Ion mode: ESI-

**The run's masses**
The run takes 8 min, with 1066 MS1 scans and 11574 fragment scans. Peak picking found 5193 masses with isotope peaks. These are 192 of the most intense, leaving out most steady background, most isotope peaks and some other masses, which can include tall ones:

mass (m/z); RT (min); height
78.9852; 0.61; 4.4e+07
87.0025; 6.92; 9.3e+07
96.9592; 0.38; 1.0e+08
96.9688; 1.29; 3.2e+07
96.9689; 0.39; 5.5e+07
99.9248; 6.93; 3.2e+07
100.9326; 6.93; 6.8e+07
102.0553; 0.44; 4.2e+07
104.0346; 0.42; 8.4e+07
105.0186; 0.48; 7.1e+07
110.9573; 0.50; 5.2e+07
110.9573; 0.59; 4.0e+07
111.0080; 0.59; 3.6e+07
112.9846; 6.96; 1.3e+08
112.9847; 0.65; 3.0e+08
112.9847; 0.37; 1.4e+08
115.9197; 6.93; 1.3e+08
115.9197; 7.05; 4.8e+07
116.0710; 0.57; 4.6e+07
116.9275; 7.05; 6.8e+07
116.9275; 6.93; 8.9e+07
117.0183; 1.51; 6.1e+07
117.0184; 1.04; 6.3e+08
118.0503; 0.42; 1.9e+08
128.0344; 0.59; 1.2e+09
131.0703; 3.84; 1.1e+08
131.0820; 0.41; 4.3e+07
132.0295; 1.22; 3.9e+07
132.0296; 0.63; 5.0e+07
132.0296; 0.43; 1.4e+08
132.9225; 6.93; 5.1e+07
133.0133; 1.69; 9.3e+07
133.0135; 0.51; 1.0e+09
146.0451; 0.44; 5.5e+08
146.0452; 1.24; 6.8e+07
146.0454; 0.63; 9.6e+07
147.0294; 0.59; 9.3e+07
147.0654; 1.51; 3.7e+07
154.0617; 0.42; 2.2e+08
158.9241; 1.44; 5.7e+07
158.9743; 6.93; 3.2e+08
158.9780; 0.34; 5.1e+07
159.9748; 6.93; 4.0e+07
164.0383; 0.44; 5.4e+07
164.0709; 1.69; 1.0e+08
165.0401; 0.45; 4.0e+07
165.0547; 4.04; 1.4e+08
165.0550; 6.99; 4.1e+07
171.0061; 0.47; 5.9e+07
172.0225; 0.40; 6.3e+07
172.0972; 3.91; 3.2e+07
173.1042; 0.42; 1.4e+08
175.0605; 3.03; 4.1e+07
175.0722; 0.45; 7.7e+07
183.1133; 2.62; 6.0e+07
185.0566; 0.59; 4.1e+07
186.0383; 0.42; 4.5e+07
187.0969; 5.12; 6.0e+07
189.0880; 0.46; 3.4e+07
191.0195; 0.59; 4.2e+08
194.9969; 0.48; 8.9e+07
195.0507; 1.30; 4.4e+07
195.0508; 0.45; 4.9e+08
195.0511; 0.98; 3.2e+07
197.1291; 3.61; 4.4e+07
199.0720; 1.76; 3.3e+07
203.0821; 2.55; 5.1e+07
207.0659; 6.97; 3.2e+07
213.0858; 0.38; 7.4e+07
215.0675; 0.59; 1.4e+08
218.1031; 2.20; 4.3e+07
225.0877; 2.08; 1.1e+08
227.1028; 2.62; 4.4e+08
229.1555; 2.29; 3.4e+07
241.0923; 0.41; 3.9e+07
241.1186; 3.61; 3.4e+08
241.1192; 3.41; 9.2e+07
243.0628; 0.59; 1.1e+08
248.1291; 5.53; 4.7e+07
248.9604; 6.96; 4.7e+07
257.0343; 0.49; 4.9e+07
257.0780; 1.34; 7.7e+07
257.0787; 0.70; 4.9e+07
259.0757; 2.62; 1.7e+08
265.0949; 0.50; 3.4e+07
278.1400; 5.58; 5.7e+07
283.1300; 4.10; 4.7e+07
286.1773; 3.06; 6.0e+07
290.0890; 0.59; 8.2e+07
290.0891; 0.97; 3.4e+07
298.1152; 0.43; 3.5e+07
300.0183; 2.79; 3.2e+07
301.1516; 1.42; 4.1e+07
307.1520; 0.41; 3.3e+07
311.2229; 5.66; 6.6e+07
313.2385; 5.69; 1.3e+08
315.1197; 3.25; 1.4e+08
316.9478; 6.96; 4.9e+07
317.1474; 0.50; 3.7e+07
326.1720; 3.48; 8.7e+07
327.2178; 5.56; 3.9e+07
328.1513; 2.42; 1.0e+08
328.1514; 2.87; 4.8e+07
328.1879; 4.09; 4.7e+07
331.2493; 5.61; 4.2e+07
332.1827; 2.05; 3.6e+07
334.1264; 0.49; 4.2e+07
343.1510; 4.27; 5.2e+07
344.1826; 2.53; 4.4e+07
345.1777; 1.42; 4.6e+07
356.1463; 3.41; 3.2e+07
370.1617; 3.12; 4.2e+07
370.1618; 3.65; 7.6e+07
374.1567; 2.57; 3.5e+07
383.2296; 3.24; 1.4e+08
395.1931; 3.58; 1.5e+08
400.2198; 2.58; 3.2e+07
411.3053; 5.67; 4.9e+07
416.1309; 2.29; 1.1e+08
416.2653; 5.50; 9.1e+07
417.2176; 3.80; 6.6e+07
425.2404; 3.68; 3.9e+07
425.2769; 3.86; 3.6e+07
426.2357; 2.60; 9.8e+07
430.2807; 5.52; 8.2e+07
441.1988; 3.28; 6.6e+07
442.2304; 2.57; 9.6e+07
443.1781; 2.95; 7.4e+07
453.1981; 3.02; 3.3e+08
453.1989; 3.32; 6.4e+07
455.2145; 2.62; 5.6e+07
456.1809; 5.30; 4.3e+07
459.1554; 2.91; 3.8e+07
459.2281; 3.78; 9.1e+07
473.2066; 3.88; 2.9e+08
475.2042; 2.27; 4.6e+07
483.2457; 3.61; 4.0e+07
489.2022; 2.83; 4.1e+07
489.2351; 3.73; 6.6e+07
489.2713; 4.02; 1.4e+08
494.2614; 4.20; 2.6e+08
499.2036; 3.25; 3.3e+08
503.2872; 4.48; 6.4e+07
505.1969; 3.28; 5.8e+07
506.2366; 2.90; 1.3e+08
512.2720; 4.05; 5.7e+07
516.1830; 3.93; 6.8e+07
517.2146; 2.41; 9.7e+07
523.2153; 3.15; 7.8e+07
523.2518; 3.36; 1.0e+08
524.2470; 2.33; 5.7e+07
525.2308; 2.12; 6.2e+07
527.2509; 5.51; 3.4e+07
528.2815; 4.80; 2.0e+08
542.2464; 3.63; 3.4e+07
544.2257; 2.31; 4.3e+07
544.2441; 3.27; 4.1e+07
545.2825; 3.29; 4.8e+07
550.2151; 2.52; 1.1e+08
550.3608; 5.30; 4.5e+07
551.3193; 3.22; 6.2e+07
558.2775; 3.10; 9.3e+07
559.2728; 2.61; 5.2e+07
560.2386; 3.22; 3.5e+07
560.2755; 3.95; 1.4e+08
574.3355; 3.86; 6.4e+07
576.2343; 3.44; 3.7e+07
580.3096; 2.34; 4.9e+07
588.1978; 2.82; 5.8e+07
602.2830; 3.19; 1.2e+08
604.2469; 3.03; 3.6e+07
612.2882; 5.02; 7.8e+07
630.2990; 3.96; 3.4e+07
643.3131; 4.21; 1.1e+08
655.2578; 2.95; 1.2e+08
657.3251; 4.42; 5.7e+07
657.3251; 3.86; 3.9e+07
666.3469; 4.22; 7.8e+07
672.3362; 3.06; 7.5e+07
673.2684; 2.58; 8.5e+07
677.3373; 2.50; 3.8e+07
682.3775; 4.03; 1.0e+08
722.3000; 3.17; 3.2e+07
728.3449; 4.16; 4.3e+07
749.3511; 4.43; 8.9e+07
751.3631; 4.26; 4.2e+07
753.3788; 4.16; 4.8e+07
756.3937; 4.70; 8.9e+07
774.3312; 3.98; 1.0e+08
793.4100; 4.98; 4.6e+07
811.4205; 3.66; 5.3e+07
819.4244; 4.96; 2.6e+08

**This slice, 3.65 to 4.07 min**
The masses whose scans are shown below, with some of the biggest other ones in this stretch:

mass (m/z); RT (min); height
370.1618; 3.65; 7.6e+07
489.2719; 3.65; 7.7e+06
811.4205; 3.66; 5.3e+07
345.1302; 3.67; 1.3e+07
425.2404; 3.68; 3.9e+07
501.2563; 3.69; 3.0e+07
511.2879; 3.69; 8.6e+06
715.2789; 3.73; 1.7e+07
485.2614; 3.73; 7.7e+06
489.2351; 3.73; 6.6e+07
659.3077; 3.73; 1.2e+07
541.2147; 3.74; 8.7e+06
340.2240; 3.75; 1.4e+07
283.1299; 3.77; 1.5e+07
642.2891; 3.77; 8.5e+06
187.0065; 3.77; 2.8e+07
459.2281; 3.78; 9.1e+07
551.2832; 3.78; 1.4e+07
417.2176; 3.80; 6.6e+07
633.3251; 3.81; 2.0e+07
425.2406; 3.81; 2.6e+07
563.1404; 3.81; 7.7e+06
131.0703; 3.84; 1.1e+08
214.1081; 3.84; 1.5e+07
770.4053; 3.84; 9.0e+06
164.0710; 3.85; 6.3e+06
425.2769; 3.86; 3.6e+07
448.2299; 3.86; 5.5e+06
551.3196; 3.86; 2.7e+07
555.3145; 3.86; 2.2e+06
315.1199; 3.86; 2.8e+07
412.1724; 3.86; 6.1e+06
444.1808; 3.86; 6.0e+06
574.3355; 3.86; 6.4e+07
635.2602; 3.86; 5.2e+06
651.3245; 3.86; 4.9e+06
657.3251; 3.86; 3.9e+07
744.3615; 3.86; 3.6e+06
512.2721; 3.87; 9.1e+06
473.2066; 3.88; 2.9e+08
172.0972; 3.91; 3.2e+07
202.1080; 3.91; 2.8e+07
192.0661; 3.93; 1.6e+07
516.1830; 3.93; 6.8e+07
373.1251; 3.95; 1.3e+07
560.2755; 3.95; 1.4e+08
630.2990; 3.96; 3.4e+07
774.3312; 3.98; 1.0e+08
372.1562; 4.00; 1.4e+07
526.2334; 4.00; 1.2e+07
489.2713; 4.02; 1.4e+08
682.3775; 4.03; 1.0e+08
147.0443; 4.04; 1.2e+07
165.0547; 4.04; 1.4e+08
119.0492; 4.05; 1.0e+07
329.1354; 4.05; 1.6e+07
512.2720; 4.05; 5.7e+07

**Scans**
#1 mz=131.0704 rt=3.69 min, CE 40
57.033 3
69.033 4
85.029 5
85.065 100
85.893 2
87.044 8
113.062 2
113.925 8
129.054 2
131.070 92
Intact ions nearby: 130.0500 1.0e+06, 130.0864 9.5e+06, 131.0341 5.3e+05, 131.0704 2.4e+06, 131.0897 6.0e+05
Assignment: Composition C6H11O3-; not identified further. Class: Fatty Acyls.
Assigned peaks: 131.070 C6H11O3- precursor; 87.044 C4H7O2- (loss of C2H4O); 85.065 C5H9O- (loss of CH2O2); 85.029 C4H5O2- (loss of C2H6O); 69.033 C4H5O- (loss of C2H6O2)

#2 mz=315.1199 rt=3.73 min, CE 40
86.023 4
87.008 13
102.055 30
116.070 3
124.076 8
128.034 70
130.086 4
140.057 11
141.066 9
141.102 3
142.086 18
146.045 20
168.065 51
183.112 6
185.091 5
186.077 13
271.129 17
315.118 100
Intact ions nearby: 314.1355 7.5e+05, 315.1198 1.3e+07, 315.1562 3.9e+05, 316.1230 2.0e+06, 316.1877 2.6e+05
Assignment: Composition C13H19N2O7-; not identified further. Class: Carboxylic acids and derivatives.
Assigned peaks: 315.118 C13H19N2O7- precursor; 271.129 C12H19N2O5- (loss of CO2); 186.077 C8H12NO4- (loss of C5H7NO3); 185.091 C8H13N2O3- (loss of C5H6O4); 183.112 C9H15N2O2- (loss of C4H4O5); 168.065 C8H10NO3- (loss of C5H9NO4); 146.045 C5H8NO4- (loss of C8H11NO3); 142.086 C7H12NO2- (loss of C6H7NO5); 141.102 C7H13N2O- (loss of C6H6O6); 141.066 C6H9N2O2- (loss of C7H10O5); 130.086 C6H12NO2- (loss of C7H7NO5); 128.034 C5H6NO3- (loss of C8H13NO4); 124.076 C7H10NO- (loss of C6H9NO6); 116.070 C5H10NO2- (loss of C8H9NO5); 102.055 C4H8NO2-; 87.008 C3H3O3-; 86.023 C3H4NO2-

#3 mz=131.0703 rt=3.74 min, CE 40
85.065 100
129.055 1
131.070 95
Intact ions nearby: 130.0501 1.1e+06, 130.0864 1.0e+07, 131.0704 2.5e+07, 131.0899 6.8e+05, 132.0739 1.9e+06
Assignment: Composition C6H11O3-; not identified further. Class: Fatty Acyls. A better scan would help confirm this.
Assigned peaks: 131.070 C6H11O3- precursor; 85.065 C5H9O- (loss of CH2O2)

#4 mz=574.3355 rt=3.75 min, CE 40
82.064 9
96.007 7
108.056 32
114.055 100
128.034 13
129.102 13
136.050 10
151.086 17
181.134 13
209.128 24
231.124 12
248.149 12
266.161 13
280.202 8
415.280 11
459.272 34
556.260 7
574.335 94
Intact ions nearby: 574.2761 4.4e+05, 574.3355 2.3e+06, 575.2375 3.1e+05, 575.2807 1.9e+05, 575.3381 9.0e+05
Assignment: Composition C28H44N7O6-; not identified further. Class: Polypeptides.
Assigned peaks: 574.335 C28H44N7O6- precursor; 266.161 C12H20N5O2-; 209.128 C11H17N2O2-; 181.134 C10H17N2O-; 151.086 C8H11N2O-; 136.050 C6H6N3O-; 129.102 C6H13N2O-; 128.034 C5H6NO3-; 114.055 C5H8NO2-; 108.056 C5H6N3-; 96.007 C4H2NO2-; 82.064 C5H8N-

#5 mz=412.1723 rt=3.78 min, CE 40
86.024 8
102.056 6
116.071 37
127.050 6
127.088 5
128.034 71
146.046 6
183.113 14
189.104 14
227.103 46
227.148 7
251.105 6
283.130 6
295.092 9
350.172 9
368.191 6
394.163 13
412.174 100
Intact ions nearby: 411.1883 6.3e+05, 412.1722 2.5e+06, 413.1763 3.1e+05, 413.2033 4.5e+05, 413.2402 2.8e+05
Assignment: Small ions: 128.034 C5H6NO3-, 127.088 C6H11N2O-, 116.071 C5H10NO2-, 102.056 C4H8NO2-, 86.024 C3H4NO2-.

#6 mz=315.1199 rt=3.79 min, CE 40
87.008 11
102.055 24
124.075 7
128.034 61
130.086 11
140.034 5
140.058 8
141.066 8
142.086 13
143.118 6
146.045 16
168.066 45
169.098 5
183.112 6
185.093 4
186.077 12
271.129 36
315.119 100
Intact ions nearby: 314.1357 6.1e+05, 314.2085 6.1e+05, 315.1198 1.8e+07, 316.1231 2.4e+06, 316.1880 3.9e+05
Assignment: Composition C13H19N2O7-; not identified further. Class: Carboxylic acids and derivatives.
Assigned peaks: 315.119 C13H19N2O7- precursor; 271.129 C12H19N2O5- (loss of CO2); 186.077 C8H12NO4- (loss of C5H7NO3); 185.093 C8H13N2O3- (loss of C5H6O4); 183.112 C9H15N2O2- (loss of C4H4O5); 169.098 C8H13N2O2- (loss of C5H6O5); 168.066 C8H10NO3- (loss of C5H9NO4); 146.045 C5H8NO4- (loss of C8H11NO3); 143.118 C7H15N2O- (loss of C6H4O6); 142.086 C7H12NO2- (loss of C6H7NO5); 141.066 C6H9N2O2- (loss of C7H10O5); 140.034 C6H6NO3- (loss of C7H13NO4); 130.086 C6H12NO2- (loss of C7H7NO5); 128.034 C5H6NO3- (loss of C8H13NO4); 124.075 C7H10NO- (loss of C6H9NO6); 102.055 C4H8NO2-; 87.008 C3H3O3-

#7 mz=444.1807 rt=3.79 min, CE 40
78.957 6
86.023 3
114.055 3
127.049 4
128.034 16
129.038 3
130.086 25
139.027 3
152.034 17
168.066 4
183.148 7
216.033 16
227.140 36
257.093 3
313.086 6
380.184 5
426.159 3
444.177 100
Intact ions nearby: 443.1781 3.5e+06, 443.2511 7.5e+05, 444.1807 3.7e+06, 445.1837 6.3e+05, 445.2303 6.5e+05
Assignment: Small ions: 128.034 C5H6NO3-, 114.055 C5H8NO2-, 86.023 C3H4NO2-.

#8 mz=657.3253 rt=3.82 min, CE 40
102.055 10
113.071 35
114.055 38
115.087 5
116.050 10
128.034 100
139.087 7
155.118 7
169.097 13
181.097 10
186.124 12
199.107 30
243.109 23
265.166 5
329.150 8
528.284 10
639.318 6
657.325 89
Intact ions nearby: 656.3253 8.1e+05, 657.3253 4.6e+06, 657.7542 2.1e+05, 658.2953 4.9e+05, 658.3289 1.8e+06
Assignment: [M-H]- of C32H46N6O9; a weak lead is CC(NC(=O)C(N)C(C)C)C(=O)N1CCCC1C(=O)NC(Cc1ccccc1)C(=O)N1CCCC1C(=O)NC(CCC(=O)O)C(=O)O or something close to it. Class: Carboxylic acids and derivatives.
Structure candidates for C32H46N6O9 [M-H]-, most likely first: CC(NC(=O)C(N)C(C)C)C(=O)N1CCCC1C(=O)NC(Cc1ccccc1)C(=O)N1CCCC1C(=O)NC(CCC(=O)O)C(=O)O: 0.41; something else: 0.59
Assigned peaks: 657.325 C32H45N6O9- precursor; 243.109 C9H15N4O4-; 199.107 C9H15N2O3-; 186.124 C8H16N3O2-; 181.097 C9H13N2O2-; 169.097 C8H13N2O2-; 155.118 C8H15N2O-; 139.087 C7H11N2O-; 128.034 C5H6NO3-; 116.050 C8H6N-; 115.087 C5H11N2O-; 114.055 C5H8NO2-; 113.071 C5H9N2O-; 102.055 C4H8NO2-

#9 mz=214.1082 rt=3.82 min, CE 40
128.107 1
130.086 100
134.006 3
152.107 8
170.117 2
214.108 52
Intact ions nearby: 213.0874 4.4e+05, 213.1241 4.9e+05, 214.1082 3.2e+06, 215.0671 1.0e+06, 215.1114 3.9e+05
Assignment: Composition C10H16NO4-; not identified further. Class: Carboxylic acids and derivatives.
Assigned peaks: 214.108 C10H16NO4- precursor; 152.107 C9H14NO- (loss of CH2O3); 130.086 C6H12NO2- (loss of C4H4O2)

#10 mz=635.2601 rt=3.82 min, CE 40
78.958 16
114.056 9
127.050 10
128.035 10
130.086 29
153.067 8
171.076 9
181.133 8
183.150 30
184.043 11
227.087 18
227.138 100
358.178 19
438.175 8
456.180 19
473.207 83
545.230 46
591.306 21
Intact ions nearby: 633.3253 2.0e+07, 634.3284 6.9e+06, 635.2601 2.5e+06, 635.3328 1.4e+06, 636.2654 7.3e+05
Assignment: Precursor loses C6H10O5 to 473.207. Small ions: 114.056 C5H8NO2-.

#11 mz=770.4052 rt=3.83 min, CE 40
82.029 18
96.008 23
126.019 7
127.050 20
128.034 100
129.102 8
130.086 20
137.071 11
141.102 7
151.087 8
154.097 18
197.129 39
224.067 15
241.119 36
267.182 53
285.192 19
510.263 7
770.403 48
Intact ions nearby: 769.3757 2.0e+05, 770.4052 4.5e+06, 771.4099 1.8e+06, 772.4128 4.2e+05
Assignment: Small ions: 128.034 C5H6NO3-, 126.019 C5H4NO3-, 96.008 C4H2NO2-.

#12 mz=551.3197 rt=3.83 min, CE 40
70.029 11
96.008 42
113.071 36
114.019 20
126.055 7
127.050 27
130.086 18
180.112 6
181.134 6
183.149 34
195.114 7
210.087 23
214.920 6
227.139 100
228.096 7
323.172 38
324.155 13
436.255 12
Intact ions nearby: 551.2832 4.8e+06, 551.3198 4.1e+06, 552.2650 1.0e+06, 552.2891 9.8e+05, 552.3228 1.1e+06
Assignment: Small ions: 114.019 C4H4NO3-, 113.071 C5H9N2O-, 96.008 C4H2NO2-, 70.029 C3H4NO-. The spectrum may be mixed.

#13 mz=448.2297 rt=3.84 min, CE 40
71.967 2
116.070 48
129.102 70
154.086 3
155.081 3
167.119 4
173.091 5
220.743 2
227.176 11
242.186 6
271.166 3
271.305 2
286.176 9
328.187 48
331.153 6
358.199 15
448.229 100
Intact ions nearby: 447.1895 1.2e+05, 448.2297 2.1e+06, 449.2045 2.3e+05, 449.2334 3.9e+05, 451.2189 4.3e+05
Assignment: Precursor loses C6H10O5 to 286.176. Small ions: 116.070 C5H10NO2-. Candidate ion formulas, none certain: C19H34N3O9- 0.32.

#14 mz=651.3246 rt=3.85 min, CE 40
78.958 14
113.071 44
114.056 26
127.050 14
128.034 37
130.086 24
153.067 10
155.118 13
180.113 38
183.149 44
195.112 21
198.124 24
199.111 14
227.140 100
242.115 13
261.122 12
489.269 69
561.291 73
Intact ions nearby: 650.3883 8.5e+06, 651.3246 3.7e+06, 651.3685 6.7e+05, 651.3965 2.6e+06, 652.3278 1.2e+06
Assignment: Precursor loses C6H10O5 to 489.269. Small ions: 128.034 C5H6NO3-, 114.056 C5H8NO2-, 113.071 C5H9N2O-. The spectrum may be mixed.

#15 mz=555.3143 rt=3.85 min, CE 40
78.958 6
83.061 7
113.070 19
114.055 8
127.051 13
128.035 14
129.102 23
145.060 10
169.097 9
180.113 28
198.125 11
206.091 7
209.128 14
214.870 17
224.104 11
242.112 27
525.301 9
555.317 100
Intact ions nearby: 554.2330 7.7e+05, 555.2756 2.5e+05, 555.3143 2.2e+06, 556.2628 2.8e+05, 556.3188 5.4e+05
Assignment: Precursor loses CH2O to 525.301. Small ions: 128.035 C5H6NO3-, 114.055 C5H8NO2-, 83.061 C4H7N2-. Candidate ion formulas, none certain: C25H43N6O8- 0.12.

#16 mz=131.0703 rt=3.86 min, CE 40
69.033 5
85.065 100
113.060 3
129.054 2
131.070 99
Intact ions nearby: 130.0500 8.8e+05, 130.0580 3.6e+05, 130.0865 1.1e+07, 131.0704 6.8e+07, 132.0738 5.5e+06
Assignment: Composition C6H11O3-; not identified further. Class: Fatty Acyls.
Assigned peaks: 131.070 C6H11O3- precursor; 85.065 C5H9O- (loss of CH2O2); 69.033 C4H5O- (loss of C2H6O2)

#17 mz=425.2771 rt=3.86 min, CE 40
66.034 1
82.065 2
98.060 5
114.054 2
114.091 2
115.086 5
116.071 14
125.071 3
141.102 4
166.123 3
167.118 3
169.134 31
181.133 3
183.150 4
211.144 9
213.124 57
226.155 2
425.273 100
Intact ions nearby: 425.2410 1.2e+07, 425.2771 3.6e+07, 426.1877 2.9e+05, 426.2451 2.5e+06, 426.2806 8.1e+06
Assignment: Likely formula C21H38N4O5 ([M-H]-, ion C21H37N4O5-). Class: Polypeptides.
Structure candidates for C21H38N4O5 [M-H]-, most likely first: CC(C)CC(NC(=O)C(N)C(C)C)C(=O)N1CCCC1C(=O)NC(C(=O)O)C(C)C: 0.10; CCC(C)C(NC(=O)C(N)C(C)C)C(=O)N1CCCC1C(=O)NC(C(=O)O)C(C)C (in silico): 0.09; something else: 0.81
Assigned peaks: 425.273 C21H37N4O5- precursor; 226.155 C11H20N3O2- (loss of C10H17NO3); 213.124 C10H17N2O3-; 211.144 C11H19N2O2-; 183.150 C10H19N2O-; 181.133 C10H17N2O-; 169.134 C9H17N2O-; 167.118 C9H15N2O-; 166.123 C10H16NO-; 141.102 C7H13N2O-; 125.071 C6H9N2O-; 116.071 C5H10NO2-; 115.086 C5H11N2O-; 98.060 C5H8NO-

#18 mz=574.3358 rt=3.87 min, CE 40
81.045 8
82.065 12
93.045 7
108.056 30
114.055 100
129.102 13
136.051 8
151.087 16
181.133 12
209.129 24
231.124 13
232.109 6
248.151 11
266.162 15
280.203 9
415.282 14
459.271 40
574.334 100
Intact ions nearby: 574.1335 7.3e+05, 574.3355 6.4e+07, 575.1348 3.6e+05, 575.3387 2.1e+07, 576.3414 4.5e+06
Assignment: Composition C28H44N7O6-; not identified further. Class: Polypeptides.
Assigned peaks: 574.334 C28H44N7O6- precursor; 209.129 C11H17N2O2-; 181.133 C10H17N2O-; 151.087 C8H11N2O-; 136.051 C6H6N3O-; 129.102 C6H13N2O-; 114.055 C5H8NO2-; 108.056 C5H6N3-; 93.045 C5H5N2-; 82.065 C5H8N-; 81.045 C4H5N2-

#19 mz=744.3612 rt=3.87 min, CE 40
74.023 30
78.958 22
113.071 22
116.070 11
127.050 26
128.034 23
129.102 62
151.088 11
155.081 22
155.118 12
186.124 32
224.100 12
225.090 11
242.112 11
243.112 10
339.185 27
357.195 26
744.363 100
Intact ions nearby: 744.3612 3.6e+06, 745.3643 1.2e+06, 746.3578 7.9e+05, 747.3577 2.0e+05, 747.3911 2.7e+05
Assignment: Small ions: 116.070 C5H10NO2-, 74.023 C2H4NO2-. Possible markers: 74.023 (glycinate).

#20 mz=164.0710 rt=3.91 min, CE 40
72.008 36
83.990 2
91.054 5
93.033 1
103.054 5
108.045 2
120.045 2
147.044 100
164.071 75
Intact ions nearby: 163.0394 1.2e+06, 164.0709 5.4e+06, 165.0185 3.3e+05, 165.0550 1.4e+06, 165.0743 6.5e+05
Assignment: Composition C9H10NO2-; not identified further. Class: Carboxylic acids and derivatives.
Assigned peaks: 164.071 C9H10NO2- precursor; 147.044 C9H7O2- (loss of NH3); 103.054 C8H7- (loss of CH3NO2); 91.054 C7H7- (loss of C2H3NO2); 72.008 C2H2NO2- (loss of C7H8)

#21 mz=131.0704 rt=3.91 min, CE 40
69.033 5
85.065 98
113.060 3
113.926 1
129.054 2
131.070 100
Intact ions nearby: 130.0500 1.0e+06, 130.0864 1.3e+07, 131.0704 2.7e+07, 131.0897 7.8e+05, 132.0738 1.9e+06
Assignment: Composition C6H11O3-; not identified further. Class: Fatty Acyls.
Assigned peaks: 131.070 C6H11O3- precursor; 85.065 C5H9O- (loss of CH2O2); 69.033 C4H5O- (loss of C2H6O2)

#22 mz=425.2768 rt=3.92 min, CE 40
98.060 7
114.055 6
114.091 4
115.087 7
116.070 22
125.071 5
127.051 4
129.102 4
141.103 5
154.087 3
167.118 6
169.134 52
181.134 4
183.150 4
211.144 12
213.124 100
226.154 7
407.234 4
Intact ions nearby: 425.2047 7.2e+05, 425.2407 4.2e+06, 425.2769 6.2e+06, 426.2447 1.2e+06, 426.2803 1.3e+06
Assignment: Likely formula C21H38N4O5 ([M-H]-, ion C21H37N4O5-). Class: Polypeptides.
Structure candidates for C21H38N4O5 [M-H]-, most likely first: CC(C)CC(NC(=O)C(N)C(C)C)C(=O)N1CCCC1C(=O)NC(C(=O)O)C(C)C: 0.10; CCC(C)C(NC(=O)C(N)C(C)C)C(=O)N1CCCC1C(=O)NC(C(=O)O)C(C)C (in silico): 0.09; something else: 0.81
Assigned peaks: 226.154 C11H20N3O2- (loss of C10H17NO3); 213.124 C10H17N2O3-; 211.144 C11H19N2O2-; 181.134 C10H17N2O-; 169.134 C9H17N2O-; 167.118 C9H15N2O-; 141.103 C7H13N2O-; 129.102 C6H13N2O-; 127.051 C5H7N2O2-; 125.071 C6H9N2O-; 116.070 C5H10NO2-; 115.087 C5H11N2O-; 114.091 C6H12NO-; 114.055 C5H8NO2-; 98.060 C5H8NO-

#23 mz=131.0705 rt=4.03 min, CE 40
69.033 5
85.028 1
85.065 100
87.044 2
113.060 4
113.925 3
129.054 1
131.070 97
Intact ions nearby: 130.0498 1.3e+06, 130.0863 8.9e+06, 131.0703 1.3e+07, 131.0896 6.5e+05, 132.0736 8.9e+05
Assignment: Composition C6H11O3-; not identified further. Class: Fatty Acyls.
Assigned peaks: 131.070 C6H11O3- precursor; 85.065 C5H9O- (loss of CH2O2); 69.033 C4H5O- (loss of C2H6O2)

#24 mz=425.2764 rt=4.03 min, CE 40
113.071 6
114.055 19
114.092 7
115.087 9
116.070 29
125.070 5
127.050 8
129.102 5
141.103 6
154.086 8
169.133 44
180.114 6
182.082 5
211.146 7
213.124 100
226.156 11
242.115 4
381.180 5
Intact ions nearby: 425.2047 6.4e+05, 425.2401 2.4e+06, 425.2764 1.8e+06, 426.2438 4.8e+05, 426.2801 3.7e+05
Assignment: Likely formula C21H38N4O5 ([M-H]-, ion C21H37N4O5-). Class: Polypeptides.
Structure candidates for C21H38N4O5 [M-H]-, most likely first: CC(C)CC(NC(=O)C(N)C(C)C)C(=O)N1CCCC1C(=O)NC(C(=O)O)C(C)C: 0.10; CCC(C)C(NC(=O)C(N)C(C)C)C(=O)N1CCCC1C(=O)NC(C(=O)O)C(C)C (in silico): 0.09; something else: 0.81
Assigned peaks: 213.124 C10H17N2O3-; 211.146 C16H19-; 182.082 C9H12NO3-; 169.133 C9H17N2O-; 154.086 C8H12NO2-; 141.103 C7H13N2O-; 129.102 C6H13N2O-; 127.050 C5H7N2O2-; 125.070 C6H9N2O-; 116.070 C5H10NO2-; 115.087 C5H11N2O-; 114.092 C6H12NO-; 114.055 C5H8NO2-; 113.071 C5H9N2O-

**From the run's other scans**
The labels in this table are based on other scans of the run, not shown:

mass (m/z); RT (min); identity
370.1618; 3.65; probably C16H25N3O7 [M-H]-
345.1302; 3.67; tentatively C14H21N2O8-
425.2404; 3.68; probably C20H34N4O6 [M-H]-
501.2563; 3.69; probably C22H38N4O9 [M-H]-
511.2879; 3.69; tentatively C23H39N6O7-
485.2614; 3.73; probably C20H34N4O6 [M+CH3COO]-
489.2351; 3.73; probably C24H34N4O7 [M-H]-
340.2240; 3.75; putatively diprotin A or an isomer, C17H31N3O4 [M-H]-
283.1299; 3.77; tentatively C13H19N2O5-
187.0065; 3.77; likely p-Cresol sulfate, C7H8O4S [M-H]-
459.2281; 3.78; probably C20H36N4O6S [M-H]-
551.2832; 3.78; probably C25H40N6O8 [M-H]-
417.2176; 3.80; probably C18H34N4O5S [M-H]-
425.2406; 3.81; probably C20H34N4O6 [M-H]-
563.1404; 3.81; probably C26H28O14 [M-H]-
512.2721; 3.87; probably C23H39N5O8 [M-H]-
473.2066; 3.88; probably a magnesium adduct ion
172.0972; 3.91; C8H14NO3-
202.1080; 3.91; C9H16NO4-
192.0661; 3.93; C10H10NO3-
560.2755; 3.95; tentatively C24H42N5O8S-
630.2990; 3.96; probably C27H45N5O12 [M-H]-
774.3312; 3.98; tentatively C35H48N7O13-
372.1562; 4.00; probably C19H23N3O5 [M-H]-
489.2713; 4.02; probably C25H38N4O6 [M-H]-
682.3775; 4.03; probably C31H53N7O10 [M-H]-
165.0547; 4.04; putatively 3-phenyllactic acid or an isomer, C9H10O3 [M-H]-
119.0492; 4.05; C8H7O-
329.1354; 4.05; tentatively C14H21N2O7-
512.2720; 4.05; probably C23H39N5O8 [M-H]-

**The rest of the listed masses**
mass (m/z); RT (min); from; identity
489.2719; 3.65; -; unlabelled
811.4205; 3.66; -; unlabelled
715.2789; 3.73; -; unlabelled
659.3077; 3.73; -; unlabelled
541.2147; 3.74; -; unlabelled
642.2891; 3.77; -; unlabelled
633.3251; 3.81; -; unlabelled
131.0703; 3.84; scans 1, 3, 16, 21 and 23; C6H11O3-
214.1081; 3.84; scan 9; C10H16NO4-
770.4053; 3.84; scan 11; unlabelled
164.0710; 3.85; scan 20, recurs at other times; C9H10NO2- (perhaps background, or a peak's tail)
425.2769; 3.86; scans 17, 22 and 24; probably C21H38N4O5 [M-H]-
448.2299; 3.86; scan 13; unlabelled
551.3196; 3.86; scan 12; unlabelled
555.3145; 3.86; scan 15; unlabelled
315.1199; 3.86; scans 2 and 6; C13H19N2O7-
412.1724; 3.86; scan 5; unlabelled
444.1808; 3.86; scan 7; unlabelled
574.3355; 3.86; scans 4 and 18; C28H44N7O6-
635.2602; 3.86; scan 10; unlabelled
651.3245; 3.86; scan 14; unlabelled
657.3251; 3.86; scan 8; tentatively CC(NC(=O)C(N)C(C)C)C(=O)N1CCCC1C(=O)NC(Cc1ccccc1)C(=O)N1CCCC1C(=O)NC(CCC(=O)O)C(=O)O or an isomer, C32H46N6O9 [M-H]-
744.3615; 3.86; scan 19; unlabelled
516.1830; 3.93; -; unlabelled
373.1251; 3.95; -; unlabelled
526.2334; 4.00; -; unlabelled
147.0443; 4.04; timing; probably [M-H-H2O]- of the molecule that gives 165.0547 (putatively 3-phenyllactic acid or an isomer)

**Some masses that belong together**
- At 4.04 min, 2 masses probably come from one molecule, putatively 3-phenyllactic acid or an isomer (C9H10O3): 165.0547 [M-H]- and 147.0443 [M-H-H2O]-.